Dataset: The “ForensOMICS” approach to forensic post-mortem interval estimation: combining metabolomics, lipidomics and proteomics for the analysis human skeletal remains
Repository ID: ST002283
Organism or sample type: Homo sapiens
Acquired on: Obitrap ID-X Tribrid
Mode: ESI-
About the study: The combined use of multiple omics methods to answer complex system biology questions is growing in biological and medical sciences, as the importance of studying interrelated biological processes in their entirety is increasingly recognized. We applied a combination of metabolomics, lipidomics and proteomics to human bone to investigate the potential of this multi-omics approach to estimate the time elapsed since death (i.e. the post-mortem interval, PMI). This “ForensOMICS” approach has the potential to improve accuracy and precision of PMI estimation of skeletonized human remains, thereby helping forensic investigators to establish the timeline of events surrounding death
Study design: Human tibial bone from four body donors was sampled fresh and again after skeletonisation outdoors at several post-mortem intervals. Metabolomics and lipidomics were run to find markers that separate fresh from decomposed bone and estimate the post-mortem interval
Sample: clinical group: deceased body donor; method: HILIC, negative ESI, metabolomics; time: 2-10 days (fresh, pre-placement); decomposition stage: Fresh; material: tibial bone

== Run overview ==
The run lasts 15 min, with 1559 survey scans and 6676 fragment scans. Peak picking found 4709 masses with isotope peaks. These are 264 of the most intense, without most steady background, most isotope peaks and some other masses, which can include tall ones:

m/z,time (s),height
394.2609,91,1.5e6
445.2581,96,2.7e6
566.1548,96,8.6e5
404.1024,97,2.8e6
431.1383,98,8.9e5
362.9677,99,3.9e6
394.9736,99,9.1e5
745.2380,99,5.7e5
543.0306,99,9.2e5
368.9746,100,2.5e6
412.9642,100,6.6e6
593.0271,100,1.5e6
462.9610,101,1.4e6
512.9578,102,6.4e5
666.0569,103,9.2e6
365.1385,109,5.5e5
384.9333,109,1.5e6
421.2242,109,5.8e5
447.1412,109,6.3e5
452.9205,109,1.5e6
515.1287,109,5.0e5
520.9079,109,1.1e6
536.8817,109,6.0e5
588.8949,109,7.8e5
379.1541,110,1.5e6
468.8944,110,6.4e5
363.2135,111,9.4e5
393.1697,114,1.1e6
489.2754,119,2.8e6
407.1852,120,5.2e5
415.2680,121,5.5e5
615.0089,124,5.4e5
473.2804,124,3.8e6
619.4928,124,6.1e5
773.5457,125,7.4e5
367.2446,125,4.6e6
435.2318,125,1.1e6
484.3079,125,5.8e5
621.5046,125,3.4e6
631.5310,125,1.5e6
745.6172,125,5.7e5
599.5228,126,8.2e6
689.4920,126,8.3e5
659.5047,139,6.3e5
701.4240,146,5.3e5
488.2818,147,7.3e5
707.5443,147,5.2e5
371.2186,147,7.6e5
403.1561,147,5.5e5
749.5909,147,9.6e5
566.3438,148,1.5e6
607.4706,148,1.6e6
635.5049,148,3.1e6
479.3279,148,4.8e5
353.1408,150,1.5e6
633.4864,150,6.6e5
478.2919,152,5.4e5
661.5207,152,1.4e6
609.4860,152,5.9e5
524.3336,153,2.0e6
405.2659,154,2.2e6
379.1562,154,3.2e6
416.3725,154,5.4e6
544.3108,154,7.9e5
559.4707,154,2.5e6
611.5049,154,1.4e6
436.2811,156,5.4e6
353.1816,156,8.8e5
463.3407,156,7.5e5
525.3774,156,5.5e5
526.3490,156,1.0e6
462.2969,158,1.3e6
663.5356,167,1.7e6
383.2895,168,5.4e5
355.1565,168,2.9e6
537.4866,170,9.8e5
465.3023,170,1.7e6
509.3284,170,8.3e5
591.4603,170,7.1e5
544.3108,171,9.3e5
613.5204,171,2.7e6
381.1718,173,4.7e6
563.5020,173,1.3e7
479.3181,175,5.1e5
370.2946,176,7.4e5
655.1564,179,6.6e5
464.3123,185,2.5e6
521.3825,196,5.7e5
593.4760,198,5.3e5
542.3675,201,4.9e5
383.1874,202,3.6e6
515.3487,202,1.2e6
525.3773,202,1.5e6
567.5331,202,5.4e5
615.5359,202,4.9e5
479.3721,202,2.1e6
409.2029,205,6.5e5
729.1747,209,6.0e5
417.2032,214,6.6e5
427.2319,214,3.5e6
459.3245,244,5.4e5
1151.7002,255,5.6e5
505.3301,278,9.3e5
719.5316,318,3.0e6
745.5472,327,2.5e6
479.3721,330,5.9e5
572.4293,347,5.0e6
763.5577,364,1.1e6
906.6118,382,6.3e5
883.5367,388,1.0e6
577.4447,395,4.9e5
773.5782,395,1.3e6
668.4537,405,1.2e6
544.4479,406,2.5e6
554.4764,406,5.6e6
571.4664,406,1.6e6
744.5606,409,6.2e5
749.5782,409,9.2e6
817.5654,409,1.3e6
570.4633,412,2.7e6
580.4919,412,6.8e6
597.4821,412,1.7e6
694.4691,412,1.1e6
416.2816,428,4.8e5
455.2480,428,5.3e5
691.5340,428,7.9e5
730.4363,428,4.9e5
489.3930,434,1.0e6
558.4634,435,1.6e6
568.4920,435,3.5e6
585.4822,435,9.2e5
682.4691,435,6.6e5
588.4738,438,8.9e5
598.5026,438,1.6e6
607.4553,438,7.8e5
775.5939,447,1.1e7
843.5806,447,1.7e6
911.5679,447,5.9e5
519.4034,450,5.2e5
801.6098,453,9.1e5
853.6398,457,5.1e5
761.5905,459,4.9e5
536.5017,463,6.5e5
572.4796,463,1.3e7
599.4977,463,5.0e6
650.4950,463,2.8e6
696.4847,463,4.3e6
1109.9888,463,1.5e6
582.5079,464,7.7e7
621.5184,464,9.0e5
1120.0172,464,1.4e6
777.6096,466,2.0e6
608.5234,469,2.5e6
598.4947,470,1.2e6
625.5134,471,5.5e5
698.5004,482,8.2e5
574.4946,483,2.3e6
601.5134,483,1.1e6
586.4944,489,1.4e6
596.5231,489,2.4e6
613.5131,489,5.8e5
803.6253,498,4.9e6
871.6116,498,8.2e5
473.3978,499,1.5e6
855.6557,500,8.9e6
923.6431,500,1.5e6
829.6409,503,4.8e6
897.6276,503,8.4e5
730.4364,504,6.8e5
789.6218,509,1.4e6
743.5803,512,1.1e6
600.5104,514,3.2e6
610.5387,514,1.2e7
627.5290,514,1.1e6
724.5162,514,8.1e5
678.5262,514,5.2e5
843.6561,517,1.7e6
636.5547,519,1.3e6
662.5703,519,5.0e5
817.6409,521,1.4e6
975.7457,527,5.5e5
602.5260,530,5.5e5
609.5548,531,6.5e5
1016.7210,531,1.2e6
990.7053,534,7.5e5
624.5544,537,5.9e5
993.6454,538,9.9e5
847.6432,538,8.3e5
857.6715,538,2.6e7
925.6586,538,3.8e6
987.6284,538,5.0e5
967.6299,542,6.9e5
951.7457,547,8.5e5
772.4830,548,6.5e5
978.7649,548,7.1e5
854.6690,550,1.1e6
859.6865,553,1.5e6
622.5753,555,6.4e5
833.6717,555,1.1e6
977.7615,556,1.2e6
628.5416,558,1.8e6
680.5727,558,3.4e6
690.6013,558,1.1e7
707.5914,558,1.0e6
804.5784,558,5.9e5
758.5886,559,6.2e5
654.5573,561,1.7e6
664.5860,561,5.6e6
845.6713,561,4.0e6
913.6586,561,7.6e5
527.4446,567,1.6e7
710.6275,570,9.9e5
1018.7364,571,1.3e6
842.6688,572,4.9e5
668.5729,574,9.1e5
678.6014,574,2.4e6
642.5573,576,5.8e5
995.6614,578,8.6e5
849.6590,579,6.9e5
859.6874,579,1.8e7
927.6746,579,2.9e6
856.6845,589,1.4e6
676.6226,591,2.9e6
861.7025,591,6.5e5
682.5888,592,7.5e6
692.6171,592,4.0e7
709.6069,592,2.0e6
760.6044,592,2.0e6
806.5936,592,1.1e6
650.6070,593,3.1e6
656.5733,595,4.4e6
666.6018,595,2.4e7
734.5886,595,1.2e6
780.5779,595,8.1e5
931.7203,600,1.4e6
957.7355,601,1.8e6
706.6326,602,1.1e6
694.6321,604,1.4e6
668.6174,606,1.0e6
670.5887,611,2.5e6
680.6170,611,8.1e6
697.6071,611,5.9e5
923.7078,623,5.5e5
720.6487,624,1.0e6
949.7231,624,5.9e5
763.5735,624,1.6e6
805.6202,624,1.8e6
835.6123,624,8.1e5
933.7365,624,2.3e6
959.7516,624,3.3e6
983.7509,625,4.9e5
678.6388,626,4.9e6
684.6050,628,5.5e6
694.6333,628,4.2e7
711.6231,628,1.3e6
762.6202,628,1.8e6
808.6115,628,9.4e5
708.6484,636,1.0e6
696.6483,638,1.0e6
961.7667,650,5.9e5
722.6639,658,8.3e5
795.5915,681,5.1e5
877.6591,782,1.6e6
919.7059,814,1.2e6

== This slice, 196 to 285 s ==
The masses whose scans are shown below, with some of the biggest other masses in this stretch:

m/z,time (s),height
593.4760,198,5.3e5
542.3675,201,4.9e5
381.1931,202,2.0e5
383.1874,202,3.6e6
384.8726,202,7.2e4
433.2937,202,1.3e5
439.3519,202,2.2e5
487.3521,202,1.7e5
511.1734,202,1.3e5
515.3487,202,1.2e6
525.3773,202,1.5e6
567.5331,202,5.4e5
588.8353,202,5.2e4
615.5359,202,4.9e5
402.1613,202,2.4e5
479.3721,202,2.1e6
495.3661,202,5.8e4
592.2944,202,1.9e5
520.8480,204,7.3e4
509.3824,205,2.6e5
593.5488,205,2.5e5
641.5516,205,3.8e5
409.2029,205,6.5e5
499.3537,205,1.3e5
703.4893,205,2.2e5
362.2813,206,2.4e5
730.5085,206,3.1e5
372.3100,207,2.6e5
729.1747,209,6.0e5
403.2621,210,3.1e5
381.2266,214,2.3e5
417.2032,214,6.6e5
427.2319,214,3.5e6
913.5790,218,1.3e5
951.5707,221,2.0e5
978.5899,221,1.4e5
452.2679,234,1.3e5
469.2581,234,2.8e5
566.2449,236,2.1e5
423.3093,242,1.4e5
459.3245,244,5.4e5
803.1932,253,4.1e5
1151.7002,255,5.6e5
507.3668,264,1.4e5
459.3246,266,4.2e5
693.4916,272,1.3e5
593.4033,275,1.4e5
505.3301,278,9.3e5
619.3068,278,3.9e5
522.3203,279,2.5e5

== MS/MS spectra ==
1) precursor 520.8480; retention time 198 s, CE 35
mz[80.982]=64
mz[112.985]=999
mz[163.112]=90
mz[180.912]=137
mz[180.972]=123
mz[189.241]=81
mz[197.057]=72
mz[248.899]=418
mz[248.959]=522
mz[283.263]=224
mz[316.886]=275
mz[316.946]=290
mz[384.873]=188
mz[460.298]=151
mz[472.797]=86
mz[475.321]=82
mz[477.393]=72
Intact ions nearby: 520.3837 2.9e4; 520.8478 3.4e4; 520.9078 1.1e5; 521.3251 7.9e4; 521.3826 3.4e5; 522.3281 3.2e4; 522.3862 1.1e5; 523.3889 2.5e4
Reads as inorganic or metal-containing ion. The spectrum may be mixed.

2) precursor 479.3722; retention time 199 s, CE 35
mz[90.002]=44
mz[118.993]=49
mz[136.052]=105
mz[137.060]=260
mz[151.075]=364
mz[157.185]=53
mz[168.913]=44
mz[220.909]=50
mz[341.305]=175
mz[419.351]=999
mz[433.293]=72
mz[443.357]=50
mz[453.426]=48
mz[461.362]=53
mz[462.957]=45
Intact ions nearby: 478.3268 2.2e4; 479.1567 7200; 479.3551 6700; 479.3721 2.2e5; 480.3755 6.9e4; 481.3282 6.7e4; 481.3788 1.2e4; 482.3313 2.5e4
Best ion formula, uncertain: C29H51O5-.
Peak assignments: 461.362 C29H49O4- | 419.351 C27H47O3- | 341.305 C21H41O3- | 151.075 C9H11O2- | 137.060 C8H9O2-

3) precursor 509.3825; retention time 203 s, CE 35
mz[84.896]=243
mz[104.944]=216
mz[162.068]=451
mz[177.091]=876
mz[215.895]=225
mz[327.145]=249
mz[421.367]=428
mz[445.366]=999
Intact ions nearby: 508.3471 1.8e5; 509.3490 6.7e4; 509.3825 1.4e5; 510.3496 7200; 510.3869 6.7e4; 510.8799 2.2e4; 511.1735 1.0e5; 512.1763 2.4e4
Best ion formula, uncertain: C30H53O6-.
Peak assignments: 445.366 C29H49O3- | 421.367 C27H49O3- | 177.091 C11H13O2-

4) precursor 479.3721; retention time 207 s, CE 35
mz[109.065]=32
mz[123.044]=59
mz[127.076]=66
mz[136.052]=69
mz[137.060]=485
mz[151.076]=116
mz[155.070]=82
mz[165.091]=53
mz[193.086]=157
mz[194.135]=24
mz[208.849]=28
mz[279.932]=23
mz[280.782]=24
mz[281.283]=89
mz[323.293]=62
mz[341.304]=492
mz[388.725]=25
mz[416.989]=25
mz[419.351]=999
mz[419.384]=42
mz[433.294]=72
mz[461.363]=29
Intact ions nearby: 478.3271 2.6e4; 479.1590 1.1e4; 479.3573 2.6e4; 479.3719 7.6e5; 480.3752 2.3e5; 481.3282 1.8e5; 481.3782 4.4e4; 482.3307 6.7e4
Best ion formula, uncertain: C29H51O5-.
Peak assignments: 419.351 C27H47O3- | 341.304 C21H41O3- | 323.293 C21H39O2- | 281.283 C19H37O- | 193.086 C11H13O3- | 165.091 C10H13O2- | 155.070 C8H11O3- | 151.076 C9H11O2- | 137.060 C8H9O2- | 127.076 C7H11O2- | 123.044 C7H7O2-

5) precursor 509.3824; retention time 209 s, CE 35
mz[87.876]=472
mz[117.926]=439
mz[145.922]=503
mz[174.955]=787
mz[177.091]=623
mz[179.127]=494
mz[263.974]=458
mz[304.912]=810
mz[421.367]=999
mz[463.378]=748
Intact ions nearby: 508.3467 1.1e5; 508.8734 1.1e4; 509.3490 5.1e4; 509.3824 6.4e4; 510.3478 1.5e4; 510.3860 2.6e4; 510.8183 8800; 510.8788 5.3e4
The ion is C30H53O6-. A better scan would help confirm this. Some main peaks are unassigned, so the spectrum may be mixed.

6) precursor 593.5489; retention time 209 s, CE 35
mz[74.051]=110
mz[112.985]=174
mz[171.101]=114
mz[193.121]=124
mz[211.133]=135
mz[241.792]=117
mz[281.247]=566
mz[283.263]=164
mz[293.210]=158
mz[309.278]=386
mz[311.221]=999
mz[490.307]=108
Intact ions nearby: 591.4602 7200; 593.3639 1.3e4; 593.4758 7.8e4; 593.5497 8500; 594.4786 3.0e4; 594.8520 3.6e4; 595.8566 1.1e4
C38H73O4-; most likely C38H74O4 as [M-H]-. No structure assigned. Likely class: Fatty Acyls. A better scan would help confirm this. The spectrum may be mixed.
Peak assignments: 311.221 C18H31O4- | 309.278 C20H37O2- | 293.210 C18H29O3- | 283.263 C18H35O2- | 281.247 C18H33O2- | 211.133 C12H19O3- | 193.121 C12H17O2- | 171.101 C9H15O3-
Candidates for C38H74O4 [M-H]-, with the chance of each: 15-octadecanoyloxyicosanoic acid, CCCCCCCCCCCCCCCCCC(=O)OC(CCCCC)CCCCCCCCCCCCCC(=O)O (0.07) | 13-octadecanoyloxyicosanoic acid, CCCCCCCCCCCCCCCCCC(=O)OC(CCCCCCC)CCCCCCCCCCCC(=O)O (0.05) | 14-octadecanoyloxyicosanoic acid, CCCCCCCCCCCCCCCCCC(=O)OC(CCCCCC)CCCCCCCCCCCCC(=O)O (0.05) | 9-octadecanoyloxyicosanoic acid, CCCCCCCCCCCCCCCCCC(=O)OC(CCCCCCCCCCC)CCCCCCCC(=O)O (0.04) | 7-octadecanoyloxyicosanoic acid, CCCCCCCCCCCCCCCCCC(=O)OC(CCCCCCCCCCCCC)CCCCCC(=O)O (0.04) | other (0.75)

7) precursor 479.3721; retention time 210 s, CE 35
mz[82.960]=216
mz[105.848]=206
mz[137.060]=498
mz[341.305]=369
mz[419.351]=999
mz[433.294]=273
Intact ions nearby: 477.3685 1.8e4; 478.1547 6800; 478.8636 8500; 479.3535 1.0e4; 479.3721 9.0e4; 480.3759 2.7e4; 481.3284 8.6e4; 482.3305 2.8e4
Best ion formula, uncertain: C29H51O5-. A better scan would help confirm this.
Peak assignments: 419.351 C27H47O3- | 341.305 C21H41O3- | 137.060 C8H9O2-

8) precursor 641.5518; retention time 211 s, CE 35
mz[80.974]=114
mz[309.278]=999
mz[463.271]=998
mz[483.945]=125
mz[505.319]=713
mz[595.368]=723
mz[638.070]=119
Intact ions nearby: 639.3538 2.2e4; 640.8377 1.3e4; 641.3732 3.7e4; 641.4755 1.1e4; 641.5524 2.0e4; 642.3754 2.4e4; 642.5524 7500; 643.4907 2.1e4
C42H73O4-; most likely C42H74O4 as [M-H]-. No structure assigned. Some main peaks are unassigned, so the spectrum may be mixed. The spectrum may be mixed.

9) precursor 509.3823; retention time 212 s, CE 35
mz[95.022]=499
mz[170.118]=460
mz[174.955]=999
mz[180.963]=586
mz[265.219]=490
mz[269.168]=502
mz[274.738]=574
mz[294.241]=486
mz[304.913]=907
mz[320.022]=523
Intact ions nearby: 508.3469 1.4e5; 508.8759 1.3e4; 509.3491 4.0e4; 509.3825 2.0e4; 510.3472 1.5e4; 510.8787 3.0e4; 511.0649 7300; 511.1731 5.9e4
The ion is C30H53O6-. A better scan would help confirm this. Some main peaks are unassigned, so the spectrum may be mixed. The spectrum may be mixed.

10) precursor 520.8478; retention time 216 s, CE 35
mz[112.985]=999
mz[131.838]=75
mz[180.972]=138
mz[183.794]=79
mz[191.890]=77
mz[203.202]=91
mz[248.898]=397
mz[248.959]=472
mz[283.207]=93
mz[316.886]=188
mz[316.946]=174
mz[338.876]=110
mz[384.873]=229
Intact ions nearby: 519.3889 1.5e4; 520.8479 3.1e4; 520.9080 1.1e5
Reads as inorganic or metal-containing ion. The spectrum may be mixed.

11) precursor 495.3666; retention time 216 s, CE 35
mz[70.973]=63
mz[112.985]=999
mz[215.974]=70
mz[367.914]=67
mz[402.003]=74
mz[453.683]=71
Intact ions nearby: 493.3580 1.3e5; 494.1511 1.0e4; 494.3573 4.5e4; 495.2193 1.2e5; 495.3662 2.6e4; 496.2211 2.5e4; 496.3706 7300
Best ion formula, uncertain: C29H51O6-. This ion alone may not settle the call. Some main peaks are unassigned, so the spectrum may be mixed. The spectrum may be mixed.

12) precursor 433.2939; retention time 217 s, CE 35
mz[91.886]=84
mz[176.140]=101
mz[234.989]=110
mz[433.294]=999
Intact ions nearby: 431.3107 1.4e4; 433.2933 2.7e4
The ion is C26H41O5-. A better scan would help confirm this.

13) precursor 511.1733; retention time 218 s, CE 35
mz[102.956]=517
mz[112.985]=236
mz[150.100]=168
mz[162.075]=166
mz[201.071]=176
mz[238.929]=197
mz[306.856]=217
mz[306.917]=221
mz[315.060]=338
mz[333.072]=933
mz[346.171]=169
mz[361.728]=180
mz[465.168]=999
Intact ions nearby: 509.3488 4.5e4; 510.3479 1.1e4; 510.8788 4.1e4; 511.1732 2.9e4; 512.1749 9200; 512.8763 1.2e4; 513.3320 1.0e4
Losses from the precursor: CH2O2 to 465.168. Candidate ion formulas, none certain: C27H31N2O4S2- 0.19. The spectrum may be mixed.

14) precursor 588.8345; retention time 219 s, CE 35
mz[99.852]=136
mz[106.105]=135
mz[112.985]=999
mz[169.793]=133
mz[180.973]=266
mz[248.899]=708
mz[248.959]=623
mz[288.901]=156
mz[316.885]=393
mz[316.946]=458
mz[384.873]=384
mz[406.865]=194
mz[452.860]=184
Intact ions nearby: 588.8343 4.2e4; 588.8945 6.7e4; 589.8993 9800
Reads as inorganic or metal-containing ion. The spectrum may be mixed.

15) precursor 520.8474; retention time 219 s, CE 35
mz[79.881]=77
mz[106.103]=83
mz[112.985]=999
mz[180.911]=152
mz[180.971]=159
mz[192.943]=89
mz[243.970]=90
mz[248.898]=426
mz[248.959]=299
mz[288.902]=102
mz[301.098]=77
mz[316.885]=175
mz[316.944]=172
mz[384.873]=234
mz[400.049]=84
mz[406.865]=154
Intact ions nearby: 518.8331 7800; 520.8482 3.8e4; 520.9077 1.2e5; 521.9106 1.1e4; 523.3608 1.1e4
Reads as inorganic or metal-containing ion. The spectrum may be mixed.

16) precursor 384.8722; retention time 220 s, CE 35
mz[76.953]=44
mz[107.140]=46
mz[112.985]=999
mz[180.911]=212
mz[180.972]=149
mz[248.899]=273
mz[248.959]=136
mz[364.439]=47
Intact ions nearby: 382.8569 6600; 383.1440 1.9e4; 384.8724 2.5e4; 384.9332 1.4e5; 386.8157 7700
Reads as inorganic or metal-containing ion. The spectrum may be mixed.

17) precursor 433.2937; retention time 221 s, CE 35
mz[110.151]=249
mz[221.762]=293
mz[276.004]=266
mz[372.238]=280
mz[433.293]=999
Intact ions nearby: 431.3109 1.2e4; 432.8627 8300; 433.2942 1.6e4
The ion is C26H41O5-. A better scan would help confirm this. Some main peaks are unassigned, so the spectrum may be mixed.

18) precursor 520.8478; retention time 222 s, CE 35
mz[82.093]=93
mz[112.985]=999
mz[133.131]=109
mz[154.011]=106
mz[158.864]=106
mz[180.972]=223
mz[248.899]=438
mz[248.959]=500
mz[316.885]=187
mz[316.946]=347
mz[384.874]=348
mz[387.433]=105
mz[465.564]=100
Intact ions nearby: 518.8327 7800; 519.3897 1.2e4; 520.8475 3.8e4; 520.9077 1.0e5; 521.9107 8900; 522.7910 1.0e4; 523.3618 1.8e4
Reads as inorganic or metal-containing ion. The spectrum may be mixed.

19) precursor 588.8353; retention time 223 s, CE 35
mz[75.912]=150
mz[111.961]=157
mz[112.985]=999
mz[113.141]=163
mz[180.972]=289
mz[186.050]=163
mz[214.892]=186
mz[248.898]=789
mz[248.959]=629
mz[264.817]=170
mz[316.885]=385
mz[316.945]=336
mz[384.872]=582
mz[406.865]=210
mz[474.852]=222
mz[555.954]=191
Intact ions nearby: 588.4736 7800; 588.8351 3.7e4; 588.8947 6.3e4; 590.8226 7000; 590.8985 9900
Reads as inorganic or metal-containing ion. The spectrum may be mixed.

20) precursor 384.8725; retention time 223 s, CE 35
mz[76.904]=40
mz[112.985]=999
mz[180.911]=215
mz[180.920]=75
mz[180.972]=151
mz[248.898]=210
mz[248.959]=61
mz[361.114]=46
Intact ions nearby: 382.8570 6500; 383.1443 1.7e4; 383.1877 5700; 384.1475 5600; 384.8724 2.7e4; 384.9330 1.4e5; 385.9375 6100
Reads as inorganic or metal-containing ion. The spectrum may be mixed.

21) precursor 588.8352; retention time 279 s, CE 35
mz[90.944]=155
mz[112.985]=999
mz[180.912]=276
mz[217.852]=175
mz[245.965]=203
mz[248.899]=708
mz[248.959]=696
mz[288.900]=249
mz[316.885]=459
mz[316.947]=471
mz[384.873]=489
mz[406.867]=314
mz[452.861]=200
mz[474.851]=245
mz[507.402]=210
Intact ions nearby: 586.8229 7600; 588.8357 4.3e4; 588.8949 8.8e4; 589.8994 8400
Reads as inorganic or metal-containing ion. The spectrum may be mixed.

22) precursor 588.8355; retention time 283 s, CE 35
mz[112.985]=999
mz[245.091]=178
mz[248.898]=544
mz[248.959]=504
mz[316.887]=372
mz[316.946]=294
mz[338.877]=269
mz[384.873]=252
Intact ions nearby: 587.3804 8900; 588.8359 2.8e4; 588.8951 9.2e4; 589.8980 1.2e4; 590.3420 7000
Reads as inorganic or metal-containing ion. The spectrum may be mixed.

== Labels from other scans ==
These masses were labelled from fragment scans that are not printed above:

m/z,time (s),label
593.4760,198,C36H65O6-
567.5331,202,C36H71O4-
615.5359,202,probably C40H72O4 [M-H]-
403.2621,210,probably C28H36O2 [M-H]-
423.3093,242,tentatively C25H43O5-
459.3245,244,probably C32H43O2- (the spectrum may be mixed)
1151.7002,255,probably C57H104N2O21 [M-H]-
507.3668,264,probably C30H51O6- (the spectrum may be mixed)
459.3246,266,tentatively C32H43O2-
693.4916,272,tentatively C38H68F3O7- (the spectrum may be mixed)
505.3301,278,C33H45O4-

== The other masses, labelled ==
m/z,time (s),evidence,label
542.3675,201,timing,probably [M+NO3]- of the molecule that gives 479.3721 (tentatively C29H52O5)
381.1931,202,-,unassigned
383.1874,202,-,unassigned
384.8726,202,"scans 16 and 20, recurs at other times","probably an inorganic or metal-containing ion (perhaps background, or a peak's tail)"
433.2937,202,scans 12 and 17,probably C26H41O5-
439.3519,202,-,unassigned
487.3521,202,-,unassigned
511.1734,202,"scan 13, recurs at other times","unassigned (perhaps background, or a peak's tail)"
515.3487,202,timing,probably [M+Cl]- of the molecule that gives 479.3721 (tentatively C29H52O5)
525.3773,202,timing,probably [M+HCOO]- of the molecule that gives 479.3721 (tentatively C29H52O5)
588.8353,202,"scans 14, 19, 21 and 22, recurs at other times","probably an inorganic or metal-containing ion (perhaps background, or a peak's tail)"
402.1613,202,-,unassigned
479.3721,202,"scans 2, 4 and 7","tentatively C29H51O5-, which with 525.3773, 515.3487 and 542.3675 fits [M-H]- of C29H52O5"
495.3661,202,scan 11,tentatively C29H51O6- (the spectrum may be mixed)
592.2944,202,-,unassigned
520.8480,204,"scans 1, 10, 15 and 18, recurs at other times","probably an inorganic or metal-containing ion (perhaps background, or a peak's tail)"
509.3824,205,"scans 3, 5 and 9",tentatively C30H53O6-
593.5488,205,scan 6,probably C38H74O4 [M-H]- (the spectrum may be mixed)
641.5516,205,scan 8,probably C42H74O4 [M-H]- (the spectrum may be mixed)
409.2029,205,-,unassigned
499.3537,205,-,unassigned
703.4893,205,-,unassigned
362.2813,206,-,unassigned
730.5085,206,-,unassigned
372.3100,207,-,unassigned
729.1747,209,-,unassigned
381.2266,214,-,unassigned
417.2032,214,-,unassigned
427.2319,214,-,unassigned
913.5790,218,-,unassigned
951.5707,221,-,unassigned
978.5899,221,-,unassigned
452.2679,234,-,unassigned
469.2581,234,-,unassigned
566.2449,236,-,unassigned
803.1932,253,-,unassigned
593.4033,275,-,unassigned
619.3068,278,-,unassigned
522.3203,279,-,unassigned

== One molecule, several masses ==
- At 202 s, 4 masses probably come from one molecule, C29H52O5: 479.3721 [M-H]-, 525.3773 [M+HCOO]-, 515.3487 [M+Cl]- and 542.3675 [M+NO3]-.